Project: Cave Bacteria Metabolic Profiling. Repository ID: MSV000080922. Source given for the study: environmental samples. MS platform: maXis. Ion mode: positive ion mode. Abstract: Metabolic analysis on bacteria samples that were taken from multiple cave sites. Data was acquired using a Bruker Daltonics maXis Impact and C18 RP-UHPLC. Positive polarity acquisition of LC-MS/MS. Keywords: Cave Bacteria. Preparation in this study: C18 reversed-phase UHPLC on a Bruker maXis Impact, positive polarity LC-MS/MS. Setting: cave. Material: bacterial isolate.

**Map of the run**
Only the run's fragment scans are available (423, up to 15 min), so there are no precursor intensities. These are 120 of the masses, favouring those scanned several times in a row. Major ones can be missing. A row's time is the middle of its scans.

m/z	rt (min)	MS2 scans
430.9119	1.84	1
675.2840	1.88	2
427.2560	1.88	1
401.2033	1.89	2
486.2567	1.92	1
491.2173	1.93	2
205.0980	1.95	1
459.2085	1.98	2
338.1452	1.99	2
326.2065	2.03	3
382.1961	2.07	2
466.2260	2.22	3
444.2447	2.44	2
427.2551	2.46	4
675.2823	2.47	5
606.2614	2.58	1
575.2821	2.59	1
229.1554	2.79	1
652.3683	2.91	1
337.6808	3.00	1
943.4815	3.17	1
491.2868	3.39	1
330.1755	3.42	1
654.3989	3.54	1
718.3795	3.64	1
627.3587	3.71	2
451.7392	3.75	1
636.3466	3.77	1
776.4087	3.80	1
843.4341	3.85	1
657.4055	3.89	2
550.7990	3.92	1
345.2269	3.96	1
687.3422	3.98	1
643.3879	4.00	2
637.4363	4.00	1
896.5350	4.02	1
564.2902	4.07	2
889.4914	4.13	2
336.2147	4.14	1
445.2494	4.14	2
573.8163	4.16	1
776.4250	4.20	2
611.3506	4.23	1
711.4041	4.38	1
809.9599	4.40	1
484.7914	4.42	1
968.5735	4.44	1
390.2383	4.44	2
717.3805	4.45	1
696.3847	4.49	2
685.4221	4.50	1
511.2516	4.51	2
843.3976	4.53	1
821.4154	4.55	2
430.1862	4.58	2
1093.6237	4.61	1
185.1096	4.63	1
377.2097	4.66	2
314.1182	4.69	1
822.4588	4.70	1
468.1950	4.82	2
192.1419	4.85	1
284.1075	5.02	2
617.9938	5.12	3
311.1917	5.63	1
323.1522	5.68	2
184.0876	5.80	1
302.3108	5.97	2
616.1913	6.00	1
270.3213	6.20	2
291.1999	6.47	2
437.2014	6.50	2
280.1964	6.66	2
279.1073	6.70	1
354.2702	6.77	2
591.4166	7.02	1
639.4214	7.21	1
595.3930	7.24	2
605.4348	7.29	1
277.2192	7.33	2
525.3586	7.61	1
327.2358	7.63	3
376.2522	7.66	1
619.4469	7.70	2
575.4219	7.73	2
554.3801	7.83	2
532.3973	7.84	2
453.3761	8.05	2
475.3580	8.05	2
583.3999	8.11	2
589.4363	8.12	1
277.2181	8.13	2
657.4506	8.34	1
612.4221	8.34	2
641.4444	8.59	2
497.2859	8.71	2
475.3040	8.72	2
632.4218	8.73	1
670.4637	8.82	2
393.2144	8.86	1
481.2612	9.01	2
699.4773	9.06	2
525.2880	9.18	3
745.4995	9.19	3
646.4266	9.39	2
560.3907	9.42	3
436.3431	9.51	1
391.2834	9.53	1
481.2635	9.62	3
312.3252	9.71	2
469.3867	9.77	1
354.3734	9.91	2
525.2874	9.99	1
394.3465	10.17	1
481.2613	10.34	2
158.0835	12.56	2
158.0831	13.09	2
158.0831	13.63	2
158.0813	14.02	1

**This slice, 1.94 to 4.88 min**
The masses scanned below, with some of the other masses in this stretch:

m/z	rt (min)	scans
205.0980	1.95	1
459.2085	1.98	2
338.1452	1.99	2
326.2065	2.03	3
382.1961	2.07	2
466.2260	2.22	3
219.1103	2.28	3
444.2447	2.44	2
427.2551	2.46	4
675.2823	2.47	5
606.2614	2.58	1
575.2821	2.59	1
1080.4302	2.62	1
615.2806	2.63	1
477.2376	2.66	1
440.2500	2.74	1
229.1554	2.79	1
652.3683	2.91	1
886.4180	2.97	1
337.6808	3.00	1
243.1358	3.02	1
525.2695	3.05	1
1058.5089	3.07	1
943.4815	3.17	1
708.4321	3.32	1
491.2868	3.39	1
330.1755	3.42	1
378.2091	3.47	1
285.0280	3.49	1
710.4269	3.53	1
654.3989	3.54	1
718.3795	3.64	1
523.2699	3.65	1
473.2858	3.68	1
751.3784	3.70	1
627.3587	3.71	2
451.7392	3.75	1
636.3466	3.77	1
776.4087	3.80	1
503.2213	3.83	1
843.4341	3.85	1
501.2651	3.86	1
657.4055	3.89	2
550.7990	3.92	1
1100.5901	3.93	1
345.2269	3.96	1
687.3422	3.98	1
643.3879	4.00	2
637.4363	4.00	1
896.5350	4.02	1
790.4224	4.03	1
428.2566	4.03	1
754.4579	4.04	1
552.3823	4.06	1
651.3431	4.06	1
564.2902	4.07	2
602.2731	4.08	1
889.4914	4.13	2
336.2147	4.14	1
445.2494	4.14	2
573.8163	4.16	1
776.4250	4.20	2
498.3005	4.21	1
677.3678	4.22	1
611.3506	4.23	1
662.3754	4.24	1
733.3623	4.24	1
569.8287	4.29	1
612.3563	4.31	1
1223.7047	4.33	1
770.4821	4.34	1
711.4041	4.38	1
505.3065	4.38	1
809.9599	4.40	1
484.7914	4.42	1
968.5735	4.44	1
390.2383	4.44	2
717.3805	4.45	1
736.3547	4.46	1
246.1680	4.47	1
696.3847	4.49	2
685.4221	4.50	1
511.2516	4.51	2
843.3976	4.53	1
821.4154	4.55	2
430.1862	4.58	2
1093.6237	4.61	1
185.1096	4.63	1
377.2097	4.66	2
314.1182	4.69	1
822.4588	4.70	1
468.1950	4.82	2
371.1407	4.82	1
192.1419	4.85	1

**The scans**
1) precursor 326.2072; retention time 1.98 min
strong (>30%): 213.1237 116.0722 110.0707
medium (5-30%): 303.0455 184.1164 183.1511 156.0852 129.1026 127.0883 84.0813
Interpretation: Ion formula probably C16H28N3O4+.
Assigned peaks: m/z 213.1237 C10H17N2O3+; m/z 183.1511 C10H19N2O+; m/z 129.1026 C6H13N2O+; m/z 127.0883 C6H11N2O+; m/z 116.0722 C5H10NO2+; m/z 110.0707 C5H8N3+; m/z 84.0813 C5H10N+
Possible structures for C16H27N3O4 [M+H]+ (probability): 0.34 Ile-Pro-Pro, CCC(C)C(N)C(=O)N1CCCC1C(=O)N1CCCC1C(=O)O; 0.13 Leu-Pro-Pro, CC(C)CC(N)C(=O)N1CCCC1C(=O)N1CCCC1C(=O)O; 0.53 not listed

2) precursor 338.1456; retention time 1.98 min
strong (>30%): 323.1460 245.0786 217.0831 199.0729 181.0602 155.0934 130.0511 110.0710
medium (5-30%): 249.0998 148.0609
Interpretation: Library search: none. Formula: undetermined.

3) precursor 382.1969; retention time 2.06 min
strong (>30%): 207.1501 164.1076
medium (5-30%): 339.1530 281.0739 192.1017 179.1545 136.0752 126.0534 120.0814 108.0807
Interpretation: Ion formula probably C18H28N3O6+.
Assigned peaks: m/z 339.1530 C16H23N2O6+ (C2H5N lost); m/z 281.0739 C12H13N2O6+; m/z 207.1501 C12H19N2O+; m/z 192.1017 C11H14NO2+; m/z 179.1545 C11H19N2+; m/z 164.1076 C10H14NO+; m/z 136.0752 C8H10NO+; m/z 126.0534 C6H8NO2+; m/z 120.0814 C8H10N+; m/z 108.0807 C7H10N+

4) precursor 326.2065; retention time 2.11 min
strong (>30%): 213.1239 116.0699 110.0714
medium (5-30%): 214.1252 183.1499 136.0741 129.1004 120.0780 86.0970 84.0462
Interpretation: Tentatively Ile-Pro-Pro, CCC(C)C(N)C(=O)N1CCCC1C(=O)N1CCCC1C(=O)O or a related isomer (C16H27N3O4, [M+H]+). A better scan would help confirm this.
Assigned peaks: m/z 213.1239 C10H17N2O3+; m/z 183.1499 C10H19N2O+; m/z 136.0741 C8H10NO+; m/z 116.0699 C5H10NO2+; m/z 110.0714 C5H8N3+; m/z 86.0970 C5H12N+; m/z 84.0462 C4H6NO+
Possible structures for C16H27N3O4 [M+H]+ (probability): 0.28 Ile-Pro-Pro, CCC(C)C(N)C(=O)N1CCCC1C(=O)N1CCCC1C(=O)O; 0.24 Leu-Pro-Pro, CC(C)CC(N)C(=O)N1CCCC1C(=O)N1CCCC1C(=O)O; 0.48 not listed

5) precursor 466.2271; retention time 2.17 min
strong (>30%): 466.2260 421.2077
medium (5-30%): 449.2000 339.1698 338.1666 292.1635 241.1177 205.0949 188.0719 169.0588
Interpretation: C19H33N5NaO7+; most likely C19H33N5O7 as [M+Na]+. No structure assigned. A better scan would help confirm this.
Assigned peaks: m/z 466.2260 C19H33N5NaO7+ precursor; m/z 449.2000 C19H30N4NaO7+ (NH3 lost); m/z 421.2077 C18H30N4NaO6+ (CH3NO lost); m/z 188.0719 C11H10NO2+

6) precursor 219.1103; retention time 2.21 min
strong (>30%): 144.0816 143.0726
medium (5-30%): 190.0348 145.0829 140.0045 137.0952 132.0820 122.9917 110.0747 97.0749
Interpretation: Ion formula probably C12H15N2O2+. A better scan would help confirm this.
Assigned peaks: m/z 144.0816 C10H10N+ (C2H5NO2 lost); m/z 137.0952 C9H13O+ (C3H2N2O lost); m/z 132.0820 C9H10N+ (C3H5NO2 lost); m/z 97.0749 C5H9N2+
Possible structures for C12H14N2O2 [M+H]+ (probability): 0.10 COC(=O)NCCc1c[nH]c2ccccc12; 0.03 N-hydroxy-N-[2-(1H-indol-3-yl)ethyl]acetamide, CC(=O)N(O)CCc1c[nH]c2ccccc12; 0.87 not listed

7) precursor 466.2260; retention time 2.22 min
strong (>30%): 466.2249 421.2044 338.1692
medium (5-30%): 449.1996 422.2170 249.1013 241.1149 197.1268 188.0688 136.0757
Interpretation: C19H33N5NaO7+; most likely C19H33N5O7 as [M+Na]+. No structure assigned. This ion alone may not settle the call.
Assigned peaks: m/z 466.2249 C19H33N5NaO7+ precursor; m/z 449.1996 C19H30N4NaO7+ (NH3 lost); m/z 421.2044 C18H30N4NaO6+ (CH3NO lost); m/z 136.0757 C8H10NO+

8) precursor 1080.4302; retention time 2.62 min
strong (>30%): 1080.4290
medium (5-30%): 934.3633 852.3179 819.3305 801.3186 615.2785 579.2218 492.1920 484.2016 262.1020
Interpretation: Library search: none. Formula: undetermined.

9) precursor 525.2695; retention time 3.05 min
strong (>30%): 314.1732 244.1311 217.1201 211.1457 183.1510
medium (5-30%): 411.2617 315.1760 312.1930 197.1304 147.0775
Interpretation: C23H37N6O8+; most likely C23H36N6O8 as [M+H]+. No structure assigned. A better scan would help confirm this.
Assigned peaks: m/z 411.2617 C20H35N4O5+; m/z 211.1457 C11H19N2O2+; m/z 183.1510 C10H19N2O+; m/z 147.0775 C5H11N2O3+

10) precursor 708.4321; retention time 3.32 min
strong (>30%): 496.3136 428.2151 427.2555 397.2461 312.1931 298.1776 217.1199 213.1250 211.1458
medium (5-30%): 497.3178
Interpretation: [M+H]+ of C34H57N7O9; probably CC(C)C(NC(=O)C(NC(=O)C1CCCN1C(=O)C(N)C(C)O)C(C)C)C(=O)NC(C(=O)N1CCCC1C(=O)N1CCCC1C(=O)O)C(C)C or a near isomer.
Assigned peaks: m/z 211.1458 C11H19N2O2+

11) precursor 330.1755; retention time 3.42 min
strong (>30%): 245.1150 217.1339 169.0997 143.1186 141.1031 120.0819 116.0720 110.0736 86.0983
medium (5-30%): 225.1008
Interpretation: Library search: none. Formula: undetermined. By mass alone: 116.0720 C5H10NO2+, 86.0983 C5H12N+.

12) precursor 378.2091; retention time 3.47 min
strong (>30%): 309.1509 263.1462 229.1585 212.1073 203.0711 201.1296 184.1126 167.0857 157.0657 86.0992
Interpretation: Ion formula probably C17H32NO8+. The call may need more than this one scan.
Assigned peaks: m/z 263.1462 C12H23O6+; m/z 229.1585 C16H21O+; m/z 203.0711 C12H11O3+; m/z 201.1296 C14H17O+; m/z 184.1126 C13H14N+; m/z 167.0857 C13H11+; m/z 157.0657 C11H9O+

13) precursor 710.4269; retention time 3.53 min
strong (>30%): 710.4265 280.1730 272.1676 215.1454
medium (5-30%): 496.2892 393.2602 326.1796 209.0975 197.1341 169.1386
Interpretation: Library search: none. Tentative formulas, best first: C41H60NO9+, score 0.41.

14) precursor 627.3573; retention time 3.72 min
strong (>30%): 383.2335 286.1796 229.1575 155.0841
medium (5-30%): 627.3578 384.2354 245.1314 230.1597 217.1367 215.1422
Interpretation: Ion formula probably C32H47N6O7+. A better scan would help confirm this.
Assigned peaks: m/z 627.3578 C32H47N6O7+ precursor; m/z 215.1422 C15H19O+; m/z 155.0841 C12H11+
Possible structures for C32H46N6O7 [M+H]+ (probability): 0.12 Isoleucine, L-prolyl-phenylalanyl-prolylglycyl-prolyl-, CCC(C)C(NC(=O)C1CCCN1C(=O)CNC(=O)C1CCCN1C(=O)C(Cc1ccccc1)NC(=O)C1CCCN1)C(=O)O; 0.03 CC(C)CC(NC(=O)C1CCCN1C(=O)CNC(=O)C1CCCN1C(=O)C(N)Cc1ccccc1)C(=O)N1CCCC1C(=O)O (in silico); 0.85 not listed

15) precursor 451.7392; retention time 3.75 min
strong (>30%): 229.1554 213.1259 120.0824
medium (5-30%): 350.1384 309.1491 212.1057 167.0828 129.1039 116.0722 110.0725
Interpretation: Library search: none. Formula: undetermined. By mass alone: 129.1039 C6H13N2O+, 116.0722 C5H10NO2+.

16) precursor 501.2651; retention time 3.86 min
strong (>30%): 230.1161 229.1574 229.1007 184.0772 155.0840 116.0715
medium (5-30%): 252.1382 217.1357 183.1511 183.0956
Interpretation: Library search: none. Formula: undetermined. By mass alone: 116.0715 C5H10NO2+.

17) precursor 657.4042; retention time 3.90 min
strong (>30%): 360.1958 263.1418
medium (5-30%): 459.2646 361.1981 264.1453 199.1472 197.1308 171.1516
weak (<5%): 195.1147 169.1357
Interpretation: [M+H]+ of C34H52N6O7; probably CC(C)C(N)C(=O)NC(C(=O)NC(C(=O)N1CCCC1C(=O)N1CCCC1C(=O)NC(Cc1ccccc1)C(=O)O)C(C)C)C(C)C or a near isomer. Class: Polypeptides.
Assigned peaks: m/z 459.2646 C24H35N4O5+; m/z 199.1472 C15H19+

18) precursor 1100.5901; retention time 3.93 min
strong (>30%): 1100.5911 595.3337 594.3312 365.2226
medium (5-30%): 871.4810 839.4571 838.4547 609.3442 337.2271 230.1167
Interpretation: Ion formula C55H78N11O13+; adduct and structure open.

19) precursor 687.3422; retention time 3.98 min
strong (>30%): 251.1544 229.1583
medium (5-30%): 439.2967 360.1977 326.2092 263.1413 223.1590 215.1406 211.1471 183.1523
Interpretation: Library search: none. Formula: undetermined.

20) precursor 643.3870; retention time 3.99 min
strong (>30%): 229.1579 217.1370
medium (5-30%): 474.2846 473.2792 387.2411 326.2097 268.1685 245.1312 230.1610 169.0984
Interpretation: Ion formula probably C33H51N6O7+. A better scan would help confirm this.
Assigned peaks: m/z 229.1579 C16H21O+; m/z 169.0984 C8H13N2O2+

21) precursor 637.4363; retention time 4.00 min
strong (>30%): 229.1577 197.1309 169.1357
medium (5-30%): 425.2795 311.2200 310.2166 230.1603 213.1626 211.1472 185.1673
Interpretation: C32H57N6O7+; most likely C32H56N6O7 as [M+H]+. No structure assigned.
Assigned peaks: m/z 425.2795 C21H37N4O5+; m/z 310.2166 C21H28NO+; m/z 229.1577 C16H21O+; m/z 213.1626 C16H21+; m/z 211.1472 C16H19+

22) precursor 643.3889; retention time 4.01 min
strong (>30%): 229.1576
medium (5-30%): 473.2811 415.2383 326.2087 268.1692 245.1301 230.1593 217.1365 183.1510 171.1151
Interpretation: Ion formula probably C33H51N6O7+. A better scan would help confirm this.
Assigned peaks: m/z 415.2383 C22H31N4O4+; m/z 268.1692 C18H22NO+; m/z 229.1576 C16H21O+; m/z 183.1510 C10H19N2O+; m/z 171.1151 C13H15+

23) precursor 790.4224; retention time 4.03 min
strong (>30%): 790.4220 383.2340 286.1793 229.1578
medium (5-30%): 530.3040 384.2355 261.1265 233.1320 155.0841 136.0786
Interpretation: Tentatively CCC(C)C(NC(=O)C1CCCN1C(=O)CNC(=O)C1CCCN1C(=O)C(Cc1ccccc1)NC(=O)C1CCCN1C(=O)C(N)Cc1ccc(O)cc1)C(=O)O or a related isomer (C41H55N7O9, [M+H]+). A better scan would help confirm this.
Assigned peaks: m/z 790.4220 C41H56N7O9+ precursor; m/z 233.1320 C18H17+; m/z 229.1578 C16H21O+; m/z 155.0841 C12H11+

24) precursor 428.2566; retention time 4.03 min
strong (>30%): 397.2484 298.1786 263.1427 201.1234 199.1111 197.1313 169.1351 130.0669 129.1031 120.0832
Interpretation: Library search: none. Tentative formulas, best first: C21H38N3O4S+, score 0.13.

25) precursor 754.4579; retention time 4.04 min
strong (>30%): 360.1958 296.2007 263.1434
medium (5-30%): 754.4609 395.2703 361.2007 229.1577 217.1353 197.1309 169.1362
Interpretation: Ion formula probably C39H60N7O8+.
Assigned peaks: m/z 296.2007 C20H26NO+; m/z 229.1577 C16H21O+; m/z 217.1353 C13H17N2O+
Possible structures for C39H59N7O8 [M+H]+ (probability): 0.07 CC(C)C(NC(=O)C1CCCN1)C(=O)NC(C(=O)NC(C(=O)N1CCCC1C(=O)N1CCCC1C(=O)NC(Cc1ccccc1)C(=O)O)C(C)C)C(C)C (in silico); 0.03 CC(C)C(N)C(=O)N1CCCC1C(=O)NC(C(=O)NC(C(=O)N1CCCC1C(=O)N1CCCC1C(=O)NC(Cc1ccccc1)C(=O)O)C(C)C)C(C)C (in silico); 0.90 not listed

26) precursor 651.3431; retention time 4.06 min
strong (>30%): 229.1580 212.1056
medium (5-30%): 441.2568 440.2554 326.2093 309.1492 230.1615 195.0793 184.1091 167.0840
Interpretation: C32H48N6NaO7+; most likely C32H48N6O7 as [M+Na]+. No structure assigned. This ion alone may not settle the call.

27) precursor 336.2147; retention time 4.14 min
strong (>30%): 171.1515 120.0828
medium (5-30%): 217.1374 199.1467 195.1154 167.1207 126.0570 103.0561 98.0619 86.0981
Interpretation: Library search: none. Formula: undetermined. By mass alone: 98.0619 C5H8NO+, 86.0981 C5H12N+.

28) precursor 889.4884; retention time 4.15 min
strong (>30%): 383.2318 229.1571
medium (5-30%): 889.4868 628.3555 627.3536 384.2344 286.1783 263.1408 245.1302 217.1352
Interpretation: Tentatively CCC(C)C(NC(=O)C1CCCN1C(=O)CNC(=O)C1CCCN1C(=O)C(Cc1ccccc1)NC(=O)C1CCCN1C(=O)C(Cc1ccc(O)cc1)NC(=O)C(N)C(C)C)C(=O)O or a related isomer (C46H64N8O10, [M+H]+). Class: Carboxylic acids and derivatives.
Assigned peaks: m/z 889.4868 C46H65N8O10+ precursor; m/z 217.1352 C13H17N2O+
Possible structures for C46H64N8O10 [M+H]+ (probability): 0.38 CCC(C)C(NC(=O)C1CCCN1C(=O)CNC(=O)C1CCCN1C(=O)C(Cc1ccccc1)NC(=O)C1CCCN1C(=O)C(Cc1ccc(O)cc1)NC(=O)C(N)C(C)C)C(=O)O; 0.62 not listed

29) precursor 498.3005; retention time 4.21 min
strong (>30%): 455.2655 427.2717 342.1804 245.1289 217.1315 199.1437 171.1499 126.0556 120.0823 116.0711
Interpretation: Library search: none. Formula: undetermined. By mass alone: 116.0711 C5H10NO2+.

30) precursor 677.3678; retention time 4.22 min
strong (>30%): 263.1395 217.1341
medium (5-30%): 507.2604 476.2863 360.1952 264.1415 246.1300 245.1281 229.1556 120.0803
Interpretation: C36H49N6O7+; most likely C36H48N6O7 as [M+H]+. No structure assigned. Class: Polypeptides. A better scan would help confirm this.
Assigned peaks: m/z 263.1395 C14H19N2O3+; m/z 246.1300 C18H16N+; m/z 245.1281 C14H17N2O2+; m/z 229.1556 C11H21N2O3+; m/z 217.1341 C13H17N2O+; m/z 120.0803 C8H10N+

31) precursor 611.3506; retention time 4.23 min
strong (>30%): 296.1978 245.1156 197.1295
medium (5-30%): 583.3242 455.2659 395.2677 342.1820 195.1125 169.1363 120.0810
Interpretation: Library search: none. Formula: undetermined. Mass differences fit C2H4 to 583.3242.

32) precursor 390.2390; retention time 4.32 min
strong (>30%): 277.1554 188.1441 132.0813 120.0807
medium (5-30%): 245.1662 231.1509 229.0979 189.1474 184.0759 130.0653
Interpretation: Ion formula probably C21H32N3O4+.
Assigned peaks: m/z 277.1554 C15H21N2O3+; m/z 245.1662 C15H21N2O+; m/z 231.1509 C14H19N2O+; m/z 229.0979 C13H13N2O2+; m/z 188.1441 C13H18N+; m/z 184.0759 C12H10NO+; m/z 132.0813 C9H10N+; m/z 130.0653 C9H8N+; m/z 120.0807 C8H10N+

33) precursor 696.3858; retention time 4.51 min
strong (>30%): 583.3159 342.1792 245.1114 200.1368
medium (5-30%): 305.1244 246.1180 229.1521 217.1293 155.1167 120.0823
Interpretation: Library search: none. Formula: undetermined.

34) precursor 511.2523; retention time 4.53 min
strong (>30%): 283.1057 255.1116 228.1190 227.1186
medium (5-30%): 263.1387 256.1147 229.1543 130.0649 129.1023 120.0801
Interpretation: C27H35N4O6+; most likely C27H34N4O6 as [M+H]+. No structure assigned. A better scan would help confirm this.
Assigned peaks: m/z 263.1387 C14H19N2O3+; m/z 229.1543 C11H21N2O3+; m/z 227.1186 C14H15N2O+; m/z 130.0649 C9H8N+; m/z 129.1023 C6H13N2O+; m/z 120.0801 C8H10N+

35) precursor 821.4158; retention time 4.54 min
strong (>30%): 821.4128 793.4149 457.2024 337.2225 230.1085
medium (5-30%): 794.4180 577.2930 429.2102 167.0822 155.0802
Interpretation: C41H57N8O10+; most likely C41H56N8O10 as [M+H]+. No structure assigned.
Assigned peaks: m/z 821.4128 C41H57N8O10+ precursor; m/z 167.0822 C8H11N2O2+

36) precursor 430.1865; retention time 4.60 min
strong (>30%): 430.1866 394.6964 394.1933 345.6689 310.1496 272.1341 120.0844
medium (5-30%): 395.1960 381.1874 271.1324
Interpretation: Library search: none. Formula: undetermined.

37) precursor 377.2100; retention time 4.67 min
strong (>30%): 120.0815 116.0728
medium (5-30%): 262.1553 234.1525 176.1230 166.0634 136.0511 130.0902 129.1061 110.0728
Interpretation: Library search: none. Formula: undetermined.

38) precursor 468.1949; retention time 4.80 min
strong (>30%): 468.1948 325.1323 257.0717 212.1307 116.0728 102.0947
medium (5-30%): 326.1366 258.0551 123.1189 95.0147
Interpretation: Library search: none. Formula: undetermined.

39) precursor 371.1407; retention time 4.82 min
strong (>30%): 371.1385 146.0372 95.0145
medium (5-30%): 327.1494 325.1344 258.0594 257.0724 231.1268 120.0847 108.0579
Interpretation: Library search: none. Tentative formulas, best first: C20H23N2O3S+, score 0.59. If right, neutral C20H22N2O3S, [M+H]+. If C20H23N2O3S+: fragments: 327.1494 C19H23N2OS+, 325.1344 C19H21N2OS+, 258.0594 C14H12NO2S+, 120.0847 C5H14NS+. Mass differences fit CO2 to 327.1494, CH2O2 to 325.1344.

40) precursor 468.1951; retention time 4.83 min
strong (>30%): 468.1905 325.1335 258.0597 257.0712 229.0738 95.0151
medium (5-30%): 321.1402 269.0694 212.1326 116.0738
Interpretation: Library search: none. Formula: undetermined.

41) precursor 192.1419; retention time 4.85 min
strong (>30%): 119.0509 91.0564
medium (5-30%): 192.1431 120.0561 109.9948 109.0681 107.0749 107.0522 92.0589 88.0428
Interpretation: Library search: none. Tentative formulas, best first: C9H22NOS+, score 0.09.

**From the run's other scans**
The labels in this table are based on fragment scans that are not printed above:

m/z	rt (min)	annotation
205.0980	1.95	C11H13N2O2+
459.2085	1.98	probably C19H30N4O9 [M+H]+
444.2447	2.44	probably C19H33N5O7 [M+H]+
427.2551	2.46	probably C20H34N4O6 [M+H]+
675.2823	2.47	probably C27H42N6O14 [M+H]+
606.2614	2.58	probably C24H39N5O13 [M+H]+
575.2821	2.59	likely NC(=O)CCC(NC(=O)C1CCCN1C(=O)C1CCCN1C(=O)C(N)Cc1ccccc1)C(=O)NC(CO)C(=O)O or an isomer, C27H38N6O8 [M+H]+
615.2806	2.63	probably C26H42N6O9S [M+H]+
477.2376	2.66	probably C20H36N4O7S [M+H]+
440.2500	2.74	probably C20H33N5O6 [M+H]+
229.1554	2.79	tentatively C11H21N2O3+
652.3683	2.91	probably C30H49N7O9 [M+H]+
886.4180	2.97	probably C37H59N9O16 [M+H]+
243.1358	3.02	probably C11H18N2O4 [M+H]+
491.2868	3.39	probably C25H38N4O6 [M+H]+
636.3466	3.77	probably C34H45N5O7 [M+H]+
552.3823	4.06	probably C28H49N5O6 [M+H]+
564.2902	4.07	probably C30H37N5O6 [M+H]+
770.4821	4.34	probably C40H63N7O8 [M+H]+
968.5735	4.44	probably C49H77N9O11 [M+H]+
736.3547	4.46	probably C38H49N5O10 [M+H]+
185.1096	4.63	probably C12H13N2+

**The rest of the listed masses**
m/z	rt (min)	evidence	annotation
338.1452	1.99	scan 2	unassigned
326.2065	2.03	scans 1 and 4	tentatively Ile-Pro-Pro or an isomer, C16H27N3O4 [M+H]+
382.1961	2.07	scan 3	tentatively C18H28N3O6+
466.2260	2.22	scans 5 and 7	probably C19H33N5O7 [M+Na]+
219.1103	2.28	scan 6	tentatively C12H15N2O2+
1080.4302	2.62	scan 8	unassigned
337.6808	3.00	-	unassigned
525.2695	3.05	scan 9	probably C23H36N6O8 [M+H]+
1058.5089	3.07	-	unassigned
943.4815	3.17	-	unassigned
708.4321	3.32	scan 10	likely CC(C)C(NC(=O)C(NC(=O)C1CCCN1C(=O)C(N)C(C)O)C(C)C)C(=O)NC(C(=O)N1CCCC1C(=O)N1CCCC1C(=O)O)C(C)C or an isomer, C34H57N7O9 [M+H]+
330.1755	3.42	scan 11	unassigned
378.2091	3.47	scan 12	tentatively C17H32NO8+
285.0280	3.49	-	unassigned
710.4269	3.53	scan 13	unassigned
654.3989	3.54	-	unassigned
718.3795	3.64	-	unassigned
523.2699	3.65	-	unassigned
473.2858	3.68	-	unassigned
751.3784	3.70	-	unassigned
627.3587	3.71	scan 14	tentatively C32H47N6O7+
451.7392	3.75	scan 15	unassigned
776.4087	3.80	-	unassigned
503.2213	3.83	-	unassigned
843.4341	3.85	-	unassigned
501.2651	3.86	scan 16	unassigned
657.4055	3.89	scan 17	likely CC(C)C(N)C(=O)NC(C(=O)NC(C(=O)N1CCCC1C(=O)N1CCCC1C(=O)NC(Cc1ccccc1)C(=O)O)C(C)C)C(C)C or an isomer, C34H52N6O7 [M+H]+
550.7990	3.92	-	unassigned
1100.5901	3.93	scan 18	C55H78N11O13+
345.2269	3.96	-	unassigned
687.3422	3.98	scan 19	unassigned
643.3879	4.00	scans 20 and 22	tentatively C33H51N6O7+
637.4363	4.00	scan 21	probably C32H56N6O7 [M+H]+
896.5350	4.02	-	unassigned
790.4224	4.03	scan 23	tentatively CCC(C)C(NC(=O)C1CCCN1C(=O)CNC(=O)C1CCCN1C(=O)C(Cc1ccccc1)NC(=O)C1CCCN1C(=O)C(N)Cc1ccc(O)cc1)C(=O)O or an isomer, C41H55N7O9 [M+H]+
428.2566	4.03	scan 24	unassigned
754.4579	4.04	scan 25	tentatively C39H60N7O8+
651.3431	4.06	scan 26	probably C32H48N6O7 [M+Na]+
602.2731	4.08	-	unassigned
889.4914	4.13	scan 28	tentatively CCC(C)C(NC(=O)C1CCCN1C(=O)CNC(=O)C1CCCN1C(=O)C(Cc1ccccc1)NC(=O)C1CCCN1C(=O)C(Cc1ccc(O)cc1)NC(=O)C(N)C(C)C)C(=O)O or an isomer, C46H64N8O10 [M+H]+
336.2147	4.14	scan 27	unassigned
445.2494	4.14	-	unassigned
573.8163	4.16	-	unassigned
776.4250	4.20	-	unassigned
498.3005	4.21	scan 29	unassigned
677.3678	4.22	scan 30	probably C36H48N6O7 [M+H]+
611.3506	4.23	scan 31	unassigned
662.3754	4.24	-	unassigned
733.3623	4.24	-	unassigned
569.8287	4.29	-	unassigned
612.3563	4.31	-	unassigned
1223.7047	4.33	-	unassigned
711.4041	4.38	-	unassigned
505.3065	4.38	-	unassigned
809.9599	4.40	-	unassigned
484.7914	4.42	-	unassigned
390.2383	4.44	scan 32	tentatively C21H32N3O4+
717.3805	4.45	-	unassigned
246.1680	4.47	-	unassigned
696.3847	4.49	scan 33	unassigned
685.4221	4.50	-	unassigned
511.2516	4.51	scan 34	probably C27H34N4O6 [M+H]+
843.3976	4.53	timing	probably [M+Na]+ of the molecule that gives 821.4154 (C41H56N8O10)
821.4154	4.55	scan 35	probably C41H56N8O10 [M+H]+
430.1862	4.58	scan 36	unassigned
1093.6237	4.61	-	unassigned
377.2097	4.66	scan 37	unassigned
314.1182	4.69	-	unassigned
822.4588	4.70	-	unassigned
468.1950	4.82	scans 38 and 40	unassigned
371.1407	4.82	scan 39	unassigned
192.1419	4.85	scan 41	unassigned

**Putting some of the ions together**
- At 4.55 min, 2 masses probably come from one molecule, C41H56N8O10: 821.4154 [M+H]+ and 843.3976 [M+Na]+.